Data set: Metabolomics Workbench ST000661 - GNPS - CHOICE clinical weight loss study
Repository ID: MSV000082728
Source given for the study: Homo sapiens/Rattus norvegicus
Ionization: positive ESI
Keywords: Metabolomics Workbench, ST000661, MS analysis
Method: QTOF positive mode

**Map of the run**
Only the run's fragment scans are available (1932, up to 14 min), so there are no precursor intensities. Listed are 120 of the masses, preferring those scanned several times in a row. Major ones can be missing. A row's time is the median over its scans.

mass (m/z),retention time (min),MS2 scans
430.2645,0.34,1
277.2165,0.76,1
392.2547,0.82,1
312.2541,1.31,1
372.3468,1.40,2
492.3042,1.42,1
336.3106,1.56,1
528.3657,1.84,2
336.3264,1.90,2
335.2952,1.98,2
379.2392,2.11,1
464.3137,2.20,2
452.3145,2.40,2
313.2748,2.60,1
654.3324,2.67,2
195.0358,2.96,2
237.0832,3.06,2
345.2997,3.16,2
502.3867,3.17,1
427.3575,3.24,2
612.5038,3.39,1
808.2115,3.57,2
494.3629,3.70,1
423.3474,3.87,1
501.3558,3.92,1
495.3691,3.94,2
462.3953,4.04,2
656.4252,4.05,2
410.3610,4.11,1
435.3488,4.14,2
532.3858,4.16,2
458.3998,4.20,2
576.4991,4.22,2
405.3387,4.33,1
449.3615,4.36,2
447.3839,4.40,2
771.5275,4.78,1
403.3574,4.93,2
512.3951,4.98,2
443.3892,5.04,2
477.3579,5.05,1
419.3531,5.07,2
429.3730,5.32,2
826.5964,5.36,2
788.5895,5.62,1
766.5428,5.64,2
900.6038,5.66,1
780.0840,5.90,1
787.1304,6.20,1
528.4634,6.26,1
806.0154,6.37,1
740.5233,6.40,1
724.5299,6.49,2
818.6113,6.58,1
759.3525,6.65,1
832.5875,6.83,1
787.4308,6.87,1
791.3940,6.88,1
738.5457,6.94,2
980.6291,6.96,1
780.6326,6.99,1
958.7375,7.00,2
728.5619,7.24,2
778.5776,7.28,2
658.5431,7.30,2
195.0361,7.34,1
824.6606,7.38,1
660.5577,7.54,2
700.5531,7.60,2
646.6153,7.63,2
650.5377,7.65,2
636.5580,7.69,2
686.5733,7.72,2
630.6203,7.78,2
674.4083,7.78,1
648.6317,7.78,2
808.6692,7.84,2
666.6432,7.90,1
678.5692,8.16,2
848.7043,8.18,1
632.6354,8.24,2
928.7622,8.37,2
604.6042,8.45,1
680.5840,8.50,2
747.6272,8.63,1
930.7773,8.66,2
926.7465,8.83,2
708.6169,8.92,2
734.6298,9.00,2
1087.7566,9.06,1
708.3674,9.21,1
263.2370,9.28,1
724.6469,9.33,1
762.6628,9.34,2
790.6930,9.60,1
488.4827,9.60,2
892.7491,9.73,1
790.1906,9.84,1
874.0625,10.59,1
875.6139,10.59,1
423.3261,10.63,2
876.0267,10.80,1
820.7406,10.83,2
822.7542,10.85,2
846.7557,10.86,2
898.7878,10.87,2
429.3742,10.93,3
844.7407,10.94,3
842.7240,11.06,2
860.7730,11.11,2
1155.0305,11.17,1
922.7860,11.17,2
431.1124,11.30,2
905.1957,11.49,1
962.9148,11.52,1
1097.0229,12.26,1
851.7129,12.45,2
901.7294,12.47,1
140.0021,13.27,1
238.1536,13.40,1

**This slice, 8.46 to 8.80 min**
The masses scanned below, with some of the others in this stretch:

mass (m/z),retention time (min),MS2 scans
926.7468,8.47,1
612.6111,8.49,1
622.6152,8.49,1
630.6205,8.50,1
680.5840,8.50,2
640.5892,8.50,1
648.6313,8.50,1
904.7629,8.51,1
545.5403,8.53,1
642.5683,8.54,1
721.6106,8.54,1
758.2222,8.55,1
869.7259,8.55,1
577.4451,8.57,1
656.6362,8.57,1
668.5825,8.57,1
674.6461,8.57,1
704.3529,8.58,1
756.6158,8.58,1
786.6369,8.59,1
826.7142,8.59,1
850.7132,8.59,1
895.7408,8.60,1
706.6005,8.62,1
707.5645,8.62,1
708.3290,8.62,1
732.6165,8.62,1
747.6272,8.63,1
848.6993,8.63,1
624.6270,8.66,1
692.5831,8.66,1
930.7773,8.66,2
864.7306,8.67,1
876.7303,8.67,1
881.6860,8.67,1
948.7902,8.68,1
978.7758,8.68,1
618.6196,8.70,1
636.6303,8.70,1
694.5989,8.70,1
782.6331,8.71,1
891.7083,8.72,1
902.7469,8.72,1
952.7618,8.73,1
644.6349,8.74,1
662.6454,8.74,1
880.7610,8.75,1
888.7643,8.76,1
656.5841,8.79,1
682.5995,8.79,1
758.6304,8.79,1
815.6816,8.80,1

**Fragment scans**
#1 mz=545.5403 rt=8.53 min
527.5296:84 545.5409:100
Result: Best ion formula, uncertain: C34H70N2NaO+. Confidence 0.51.
Peak formulas, by exact mass: 545.5409: precursor; 527.5296: C34H68N2Na+ loss of H2O

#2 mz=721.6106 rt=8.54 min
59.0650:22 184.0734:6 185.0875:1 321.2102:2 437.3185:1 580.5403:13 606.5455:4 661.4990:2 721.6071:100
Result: Composition C43H81N2O6+; not identified further. Another ion of the same compound would help confirm this.

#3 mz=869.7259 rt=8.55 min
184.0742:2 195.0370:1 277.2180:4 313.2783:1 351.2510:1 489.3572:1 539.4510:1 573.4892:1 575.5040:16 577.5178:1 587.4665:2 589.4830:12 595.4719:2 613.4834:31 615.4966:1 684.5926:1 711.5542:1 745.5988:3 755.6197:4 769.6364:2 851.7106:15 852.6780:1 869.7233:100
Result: Best ion formula, uncertain: C55H97O7+.
Peak formulas, by exact mass: 869.7233: precursor; 851.7106: C55H95O6+ loss of H2O; 769.6364: C49H85O6+; 755.6197: C48H83O6+; 745.5988: C46H81O7+; 613.4834: C39H65O5+; 595.4719: C39H63O4+; 589.4830: C37H65O5+; 587.4665: C37H63O5+; 575.5040: C37H67O4+; 573.4892: C37H65O4+; 277.2180: C18H29O2+

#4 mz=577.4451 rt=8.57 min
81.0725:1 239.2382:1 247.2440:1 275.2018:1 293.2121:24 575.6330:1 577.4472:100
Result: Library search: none. Formula candidates: C35H61O6+, score 0.12.

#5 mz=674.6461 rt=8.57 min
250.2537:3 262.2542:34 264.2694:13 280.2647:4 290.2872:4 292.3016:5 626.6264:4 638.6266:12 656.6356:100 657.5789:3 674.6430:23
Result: Tentatively the lipid Cer 44:3;O2 (C44H83NO3, [M+H]+). Confidence 0.54.
Peak formulas, by exact mass: 674.6430: precursor; 656.6356: C44H82NO2+ loss of H2O; 638.6266: C44H80NO+ loss of 2 H2O; 626.6264: C43H80NO+ loss of CH4O2; 292.3016: C20H38N+; 280.2647: C18H34NO+; 264.2694: C18H34N+; 262.2542: C18H32N+

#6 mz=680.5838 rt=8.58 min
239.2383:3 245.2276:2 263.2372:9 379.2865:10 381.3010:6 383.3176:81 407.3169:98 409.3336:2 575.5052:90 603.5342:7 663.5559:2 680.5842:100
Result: Ion C41H78NO6+, likely [M+NH4]+ of C41H74O6; structure open. Confidence 1.00. Likely class: Glycerolipids.
Peak formulas, by exact mass: 680.5842: precursor; 603.5342: C39H71O4+ loss of C2H7NO2; 575.5052: C37H67O4+; 407.3169: C25H43O4+; 383.3176: C23H43O4+; 381.3010: C23H41O4+; 379.2865: C23H39O4+; 263.2372: C18H31O+

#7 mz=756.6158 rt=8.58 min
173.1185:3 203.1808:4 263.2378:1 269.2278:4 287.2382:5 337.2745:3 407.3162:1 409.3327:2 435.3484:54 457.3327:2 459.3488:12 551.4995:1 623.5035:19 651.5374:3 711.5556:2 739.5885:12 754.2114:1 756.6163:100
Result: Level 3: TG 44:6 | C47H78O6 | [M+NH4]+.
Peak formulas, by exact mass: 756.6163: precursor; 739.5885: C47H79O6+ loss of NH3; 711.5556: C45H75O6+ loss of C2H7N; 651.5374: C43H71O4+; 623.5035: C41H67O4+; 459.3488: C29H47O4+; 435.3484: C27H47O4+; 337.2745: C21H37O3+; 287.2382: C20H31O+; 269.2278: C20H29+; 203.1808: C15H23+; 173.1185: C9H17O3+

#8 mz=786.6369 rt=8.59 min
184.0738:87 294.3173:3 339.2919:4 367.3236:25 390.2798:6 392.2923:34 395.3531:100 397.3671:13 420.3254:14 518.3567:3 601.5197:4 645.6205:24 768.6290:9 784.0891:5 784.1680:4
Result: Composition C45H89NO7P+; not identified further. Confidence 1.00. Likely class: Glycerophospholipids.
Peak formulas, by exact mass: 768.6290: C45H87NO6P+ loss of H2O; 645.6205: C43H81O3+; 397.3671: C25H49O3+; 395.3531: C25H47O3+; 392.2923: C20H43NO4P+; 367.3236: C26H41N+•; 339.2919: C21H39O3+; 184.0738: C5H15NO4P+

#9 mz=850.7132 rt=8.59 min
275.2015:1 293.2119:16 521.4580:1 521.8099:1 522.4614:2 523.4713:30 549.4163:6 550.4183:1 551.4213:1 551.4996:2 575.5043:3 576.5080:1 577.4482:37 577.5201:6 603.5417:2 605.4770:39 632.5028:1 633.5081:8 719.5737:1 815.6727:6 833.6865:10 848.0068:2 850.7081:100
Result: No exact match. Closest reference: TG 50:4;O2 ([M+NH4]+ 876.7287), shifted by -26.0157 (-C2H2). Formula C51H92O8, [M+NH4]+. The scaffold is a hypothesis.
Peak formulas, by exact mass: 850.7081: precursor; 833.6865: C51H93O8+ loss of NH3; 605.4770: C37H65O6+; 577.5201: C37H69O4+; 577.4482: C35H61O6+; 523.4713: C33H63O4+; 293.2119: C18H29O3+; 275.2015: C18H27O2+

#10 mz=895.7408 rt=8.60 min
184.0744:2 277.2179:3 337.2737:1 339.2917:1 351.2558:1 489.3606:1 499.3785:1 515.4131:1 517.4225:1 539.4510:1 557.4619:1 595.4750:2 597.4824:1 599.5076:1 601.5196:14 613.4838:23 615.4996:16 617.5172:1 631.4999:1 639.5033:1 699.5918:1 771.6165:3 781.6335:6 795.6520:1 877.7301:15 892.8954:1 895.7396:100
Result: Best ion formula, uncertain: C57H99O7+.
Peak formulas, by exact mass: 895.7396: precursor; 877.7301: C57H97O6+ loss of H2O; 795.6520: C51H87O6+; 781.6335: C50H85O6+; 771.6165: C48H83O7+; 615.4996: C39H67O5+; 613.4838: C39H65O5+; 601.5196: C39H69O4+; 599.5076: C39H67O4+; 595.4750: C39H63O4+; 277.2179: C18H29O2+

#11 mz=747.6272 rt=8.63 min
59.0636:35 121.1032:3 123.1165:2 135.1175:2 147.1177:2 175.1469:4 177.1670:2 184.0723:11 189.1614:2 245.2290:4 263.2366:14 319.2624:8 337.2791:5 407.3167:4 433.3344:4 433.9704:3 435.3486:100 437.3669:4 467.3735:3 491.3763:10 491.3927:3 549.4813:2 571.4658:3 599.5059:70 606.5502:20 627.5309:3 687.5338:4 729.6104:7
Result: Composition C45H83N2O6+; not identified further. Another ion of the same compound would help confirm this. Confidence 0.96.
Peak formulas, by exact mass: 606.5502: C38H72NO4+; 599.5059: C39H67O4+; 491.3763: C30H51O5+; 435.3486: C27H47O4+; 407.3167: C25H43O4+; 263.2366: C18H31O+

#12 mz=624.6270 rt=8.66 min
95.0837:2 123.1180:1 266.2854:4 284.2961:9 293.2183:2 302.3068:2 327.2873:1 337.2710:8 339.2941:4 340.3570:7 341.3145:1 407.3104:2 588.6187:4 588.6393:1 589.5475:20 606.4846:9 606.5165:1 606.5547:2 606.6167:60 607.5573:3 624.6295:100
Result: Best ion formula, uncertain: C40H82NO3+. A better scan would help confirm this.

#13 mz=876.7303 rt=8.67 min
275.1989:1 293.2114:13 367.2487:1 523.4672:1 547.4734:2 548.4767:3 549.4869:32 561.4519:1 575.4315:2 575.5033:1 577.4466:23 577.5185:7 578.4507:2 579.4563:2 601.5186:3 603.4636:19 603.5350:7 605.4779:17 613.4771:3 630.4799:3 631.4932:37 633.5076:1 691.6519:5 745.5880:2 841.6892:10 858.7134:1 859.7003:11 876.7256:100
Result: [M+NH4]+ of C53H94O8. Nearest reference: TG 50:4;O2; the fit is partial. (triacylglycerol).
Peak formulas, by exact mass: 876.7256: precursor; 859.7003: C53H95O8+ loss of NH3; 631.4932: C39H67O6+; 605.4779: C37H65O6+; 603.4636: C37H63O6+; 577.5185: C37H69O4+; 577.4466: C35H61O6+; 549.4869: C35H65O4+; 293.2114: C18H29O3+

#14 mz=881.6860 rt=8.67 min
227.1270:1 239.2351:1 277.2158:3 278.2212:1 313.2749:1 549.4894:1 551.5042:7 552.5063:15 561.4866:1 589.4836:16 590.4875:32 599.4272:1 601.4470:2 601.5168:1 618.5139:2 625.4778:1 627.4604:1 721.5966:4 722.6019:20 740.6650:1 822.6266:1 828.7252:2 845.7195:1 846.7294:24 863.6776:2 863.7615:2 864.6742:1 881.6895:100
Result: Comes out with scan 13, and together they fit one molecule, C53H94O8, as [M+NH4]+ there and [M+Na]+ here. The ion is then C53H94NaO8+.
Peak formulas, by exact mass: 881.6895: precursor; 863.6776: C53H92NaO7+ loss of H2O; 627.4604: C37H64NaO6+; 599.4272: C35H60NaO6+; 227.1270: C10H20NaO4+

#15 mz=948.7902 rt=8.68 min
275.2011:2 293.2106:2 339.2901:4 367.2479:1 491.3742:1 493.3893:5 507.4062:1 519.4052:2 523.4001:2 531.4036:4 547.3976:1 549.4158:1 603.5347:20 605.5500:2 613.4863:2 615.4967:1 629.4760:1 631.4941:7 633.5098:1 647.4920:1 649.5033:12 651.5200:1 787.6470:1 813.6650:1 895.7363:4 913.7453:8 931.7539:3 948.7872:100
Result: Best ion formula, uncertain: C57H106NO9+. Another ion of the same compound would help confirm this. Confidence 0.55.
Peak formulas, by exact mass: 948.7872: precursor; 787.6470: C49H87O7+; 651.5200: C39H71O7+; 649.5033: C39H69O7+; 647.4920: C39H67O7+; 633.5098: C39H69O6+; 631.4941: C39H67O6+; 605.5500: C39H73O4+; 603.5347: C39H71O4+; 549.4158: C33H57O6+; 531.4036: C33H55O5+; 523.4001: C31H55O6+; 519.4052: C32H55O5+; 507.4062: C31H55O5+; 493.3893: C30H53O5+; 491.3742: C30H51O5+; 367.2479: C21H35O5+; 339.2901: C21H39O3+; 293.2106: C18H29O3+; 275.2011: C18H27O2+

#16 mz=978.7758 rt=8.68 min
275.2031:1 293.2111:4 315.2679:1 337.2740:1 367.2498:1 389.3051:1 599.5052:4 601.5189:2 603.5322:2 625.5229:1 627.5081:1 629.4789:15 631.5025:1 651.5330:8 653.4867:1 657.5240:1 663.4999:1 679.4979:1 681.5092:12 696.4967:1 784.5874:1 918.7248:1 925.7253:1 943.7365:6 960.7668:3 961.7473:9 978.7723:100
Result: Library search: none. Formula: undetermined. Neutral losses: NH3 to 961.7473, H2O to 960.7668, H2O + NH3 to 943.7365.

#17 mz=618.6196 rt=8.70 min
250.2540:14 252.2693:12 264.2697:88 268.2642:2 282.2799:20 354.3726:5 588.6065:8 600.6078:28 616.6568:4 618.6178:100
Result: Composition C41H80NO2+; not identified further. Confidence 1.00. Likely class: Sphingolipids.
Peak formulas, by exact mass: 618.6178: precursor; 600.6078: C41H78NO+ loss of H2O; 354.3726: C23H48NO+; 282.2799: C18H36NO+; 264.2697: C18H34N+; 252.2693: C17H34N+; 250.2540: C17H32N+

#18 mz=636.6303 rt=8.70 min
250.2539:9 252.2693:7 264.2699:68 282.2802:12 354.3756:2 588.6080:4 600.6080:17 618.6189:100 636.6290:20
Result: ceramide; Cer 18:1;O2/23:0; C41H81NO3; [M+H]+. Double-bond positions are not determined.
Peak formulas, by exact mass: 636.6290: precursor; 618.6189: C41H80NO2+ loss of H2O; 600.6080: C41H78NO+ loss of 2 H2O; 588.6080: C40H78NO+ loss of CH4O2; 282.2802: C18H36NO+; 264.2699: C18H34N+; 252.2693: C17H34N+; 250.2539: C17H32N+

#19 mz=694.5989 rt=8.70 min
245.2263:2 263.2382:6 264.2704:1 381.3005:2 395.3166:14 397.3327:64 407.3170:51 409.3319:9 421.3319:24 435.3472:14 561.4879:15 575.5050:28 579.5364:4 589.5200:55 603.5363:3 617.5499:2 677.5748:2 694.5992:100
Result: triacylglycerol; TG 39:2; C42H76O6; [M+NH4]+.
Peak formulas, by exact mass: 694.5992: precursor; 603.5363: C39H71O4+ loss of C3H9NO2; 589.5200: C38H69O4+; 579.5364: C37H71O4+; 575.5050: C37H67O4+; 561.4879: C36H65O4+; 435.3472: C27H47O4+; 421.3319: C26H45O4+; 409.3319: C25H45O4+; 407.3170: C25H43O4+; 397.3327: C24H45O4+; 395.3166: C24H43O4+; 263.2382: C18H31O+

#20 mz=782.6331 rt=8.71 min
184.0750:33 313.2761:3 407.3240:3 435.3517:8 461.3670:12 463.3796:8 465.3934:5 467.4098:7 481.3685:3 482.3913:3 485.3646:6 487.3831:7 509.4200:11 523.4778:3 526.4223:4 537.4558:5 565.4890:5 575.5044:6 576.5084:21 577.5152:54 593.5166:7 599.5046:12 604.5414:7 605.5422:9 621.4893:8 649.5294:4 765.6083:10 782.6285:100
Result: The ion is best explained as C49H84NO6+.
Peak formulas, by exact mass: 782.6285: precursor; 765.6083: C49H81O6+ loss of NH3; 621.4893: C41H65O4+; 605.5422: C38H71NO4+•; 604.5414: C39H72O4+•; 599.5046: C39H67O4+; 593.5166: C37H69O5+; 575.5044: C37H67O4+; 509.4200: C31H57O5+; 485.3646: C31H49O4+; 481.3685: C32H49O3+; 467.4098: C29H55O4+; 465.3934: C29H53O4+; 463.3796: C29H51O4+; 461.3670: C32H47NO+•; 435.3517: C30H45NO+•; 313.2761: C19H37O3+

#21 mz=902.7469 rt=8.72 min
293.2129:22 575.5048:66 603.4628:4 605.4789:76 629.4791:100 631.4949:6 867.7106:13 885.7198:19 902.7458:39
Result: Best ion formula, uncertain: C55H100NO8+.
Peak formulas, by exact mass: 902.7458: precursor; 885.7198: C55H97O8+ loss of NH3; 867.7106: C55H95O7+ loss of H2O + NH3; 631.4949: C39H67O6+; 629.4791: C39H65O6+; 605.4789: C37H65O6+; 603.4628: C37H63O6+; 575.5048: C37H67O4+; 293.2129: C18H29O3+

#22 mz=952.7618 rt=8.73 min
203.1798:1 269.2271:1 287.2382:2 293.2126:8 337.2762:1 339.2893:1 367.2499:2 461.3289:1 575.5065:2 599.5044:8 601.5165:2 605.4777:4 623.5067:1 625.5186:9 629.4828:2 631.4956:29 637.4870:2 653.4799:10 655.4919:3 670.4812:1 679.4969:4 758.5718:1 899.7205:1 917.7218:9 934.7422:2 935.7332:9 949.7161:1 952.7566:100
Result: Best ion formula, uncertain: C57H103NNaO8+. Another ion of the same compound would help confirm this. Confidence 0.88.
Peak formulas, by exact mass: 952.7566: precursor; 935.7332: C57H100NaO8+ loss of NH3; 653.4799: C39H66NaO6+; 601.5165: C37H70NaO4+; 575.5065: C37H67O4+; 367.2499: C21H35O5+; 293.2126: C18H29O3+; 287.2382: C20H31O+

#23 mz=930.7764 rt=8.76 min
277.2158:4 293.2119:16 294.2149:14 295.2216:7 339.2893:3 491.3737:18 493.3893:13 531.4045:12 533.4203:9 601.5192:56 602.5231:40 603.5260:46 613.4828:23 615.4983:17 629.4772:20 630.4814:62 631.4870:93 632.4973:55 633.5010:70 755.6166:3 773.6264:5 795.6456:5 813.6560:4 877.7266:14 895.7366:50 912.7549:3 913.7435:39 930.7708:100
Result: Precursor ion composition C57H104NO8+; no structure assigned.
Peak formulas, by exact mass: 930.7708: precursor; 895.7366: C57H99O7+ loss of H2O + NH3; 877.7266: C57H97O6+ loss of 2 H2O + NH3; 633.5010: C38H67NO6+•; 629.4772: C39H65O6+; 615.4983: C39H67O5+; 613.4828: C39H65O5+; 603.5260: C38H69NO4+•; 601.5192: C39H69O4+; 533.4203: C33H57O5+; 531.4045: C33H55O5+; 493.3893: C30H53O5+; 491.3737: C30H51O5+; 293.2119: C18H29O3+; 277.2158: C18H29O2+

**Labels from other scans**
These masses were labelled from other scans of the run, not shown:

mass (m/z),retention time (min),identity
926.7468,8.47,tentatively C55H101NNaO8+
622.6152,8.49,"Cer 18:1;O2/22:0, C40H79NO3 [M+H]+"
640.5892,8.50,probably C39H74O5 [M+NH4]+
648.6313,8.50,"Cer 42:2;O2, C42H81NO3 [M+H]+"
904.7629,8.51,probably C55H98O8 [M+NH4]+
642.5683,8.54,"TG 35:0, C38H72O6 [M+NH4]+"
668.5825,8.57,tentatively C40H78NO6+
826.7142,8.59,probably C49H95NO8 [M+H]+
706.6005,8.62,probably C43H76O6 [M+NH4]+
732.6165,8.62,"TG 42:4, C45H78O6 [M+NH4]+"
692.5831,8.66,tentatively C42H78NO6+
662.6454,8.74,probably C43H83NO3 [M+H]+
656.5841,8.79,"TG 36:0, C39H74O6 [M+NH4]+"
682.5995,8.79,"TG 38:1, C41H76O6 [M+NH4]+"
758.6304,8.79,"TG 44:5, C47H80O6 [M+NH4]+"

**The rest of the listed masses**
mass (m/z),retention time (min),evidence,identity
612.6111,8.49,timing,probably [M+H-2H2O]+ of the molecule that gives 648.6313 (Cer 42:2;O2)
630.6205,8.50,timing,probably [M+H-H2O]+ of the molecule that gives 648.6313 (Cer 42:2;O2)
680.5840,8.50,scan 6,probably C41H74O6 [M+NH4]+
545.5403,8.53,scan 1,tentatively C34H70N2NaO+
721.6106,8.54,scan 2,probably C43H81N2O6+
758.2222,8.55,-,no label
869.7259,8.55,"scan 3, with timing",probably [M+H-H2O]+ of the molecule that gives 904.7629 (C55H98O8)
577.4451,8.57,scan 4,no label
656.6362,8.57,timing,probably [M+H-H2O]+ of the molecule that gives 674.6461 (tentatively Cer 44:3;O2)
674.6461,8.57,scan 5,"tentatively Cer 44:3;O2, C44H83NO3 [M+H]+"
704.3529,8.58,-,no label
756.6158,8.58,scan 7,"TG 44:6, C47H78O6 [M+NH4]+"
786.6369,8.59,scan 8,C45H89NO7P+
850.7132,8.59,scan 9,probably C51H92O8 [M+NH4]+
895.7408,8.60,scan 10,tentatively C57H99O7+
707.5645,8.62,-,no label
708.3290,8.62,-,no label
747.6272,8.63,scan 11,probably C45H83N2O6+
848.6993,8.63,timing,probably [M+Na]+ of the molecule that gives 826.7142 (C49H95NO8)
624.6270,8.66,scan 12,tentatively C40H82NO3+
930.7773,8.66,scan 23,C57H104NO8+
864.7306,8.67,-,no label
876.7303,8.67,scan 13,"tentatively TG 50:4;O2 or an isomer, C53H94O8 [M+NH4]+"
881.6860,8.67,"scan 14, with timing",probably [M+Na]+ of the molecule that gives 876.7303 (tentatively TG 50:4;O2 or an isomer)
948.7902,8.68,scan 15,tentatively C57H106NO9+
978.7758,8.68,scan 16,no label
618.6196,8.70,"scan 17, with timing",probably [M+H-H2O]+ of the molecule that gives 636.6303 (Cer 18:1;O2/23:0)
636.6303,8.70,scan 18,"Cer 18:1;O2/23:0, C41H81NO3 [M+H]+"
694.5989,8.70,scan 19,"TG 39:2, C42H76O6 [M+NH4]+"
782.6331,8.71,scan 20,C49H84NO6+
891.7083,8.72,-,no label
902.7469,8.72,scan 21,tentatively C55H100NO8+
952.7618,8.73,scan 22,tentatively C57H103NNaO8+
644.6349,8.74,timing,probably [M+H-H2O]+ of the molecule that gives 662.6454 (C43H83NO3)
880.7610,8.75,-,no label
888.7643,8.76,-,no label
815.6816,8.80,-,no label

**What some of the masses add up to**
- At 8.50 min, 3 masses probably come from one molecule, Cer 42:2;O2 (C42H81NO3): 648.6313 [M+H]+, 630.6205 [M+H-H2O]+ and 612.6111 [M+H-2H2O]+.
- At 8.51 min, 2 masses probably come from one molecule, C55H98O8: 904.7629 [M+NH4]+ and 869.7259 [M+H-H2O]+.
- At 8.57 min, 2 masses probably come from one molecule, tentatively Cer 44:3;O2 (C44H83NO3): 674.6461 [M+H]+ and 656.6362 [M+H-H2O]+.
- At 8.59 min, 2 masses probably come from one molecule, C49H95NO8: 826.7142 [M+H]+ and 848.6993 [M+Na]+.
- At 8.67 min, 2 masses probably come from one molecule, tentatively TG 50:4;O2 or an isomer (C53H94O8): 876.7303 [M+NH4]+ and 881.6860 [M+Na]+.
- At 8.70 min, 2 masses probably come from one molecule, Cer 18:1;O2/23:0 (C41H81NO3): 636.6303 [M+H]+ and 618.6196 [M+H-H2O]+.
- At 8.74 min, 2 masses probably come from one molecule, C43H83NO3: 662.6454 [M+H]+ and 644.6349 [M+H-H2O]+.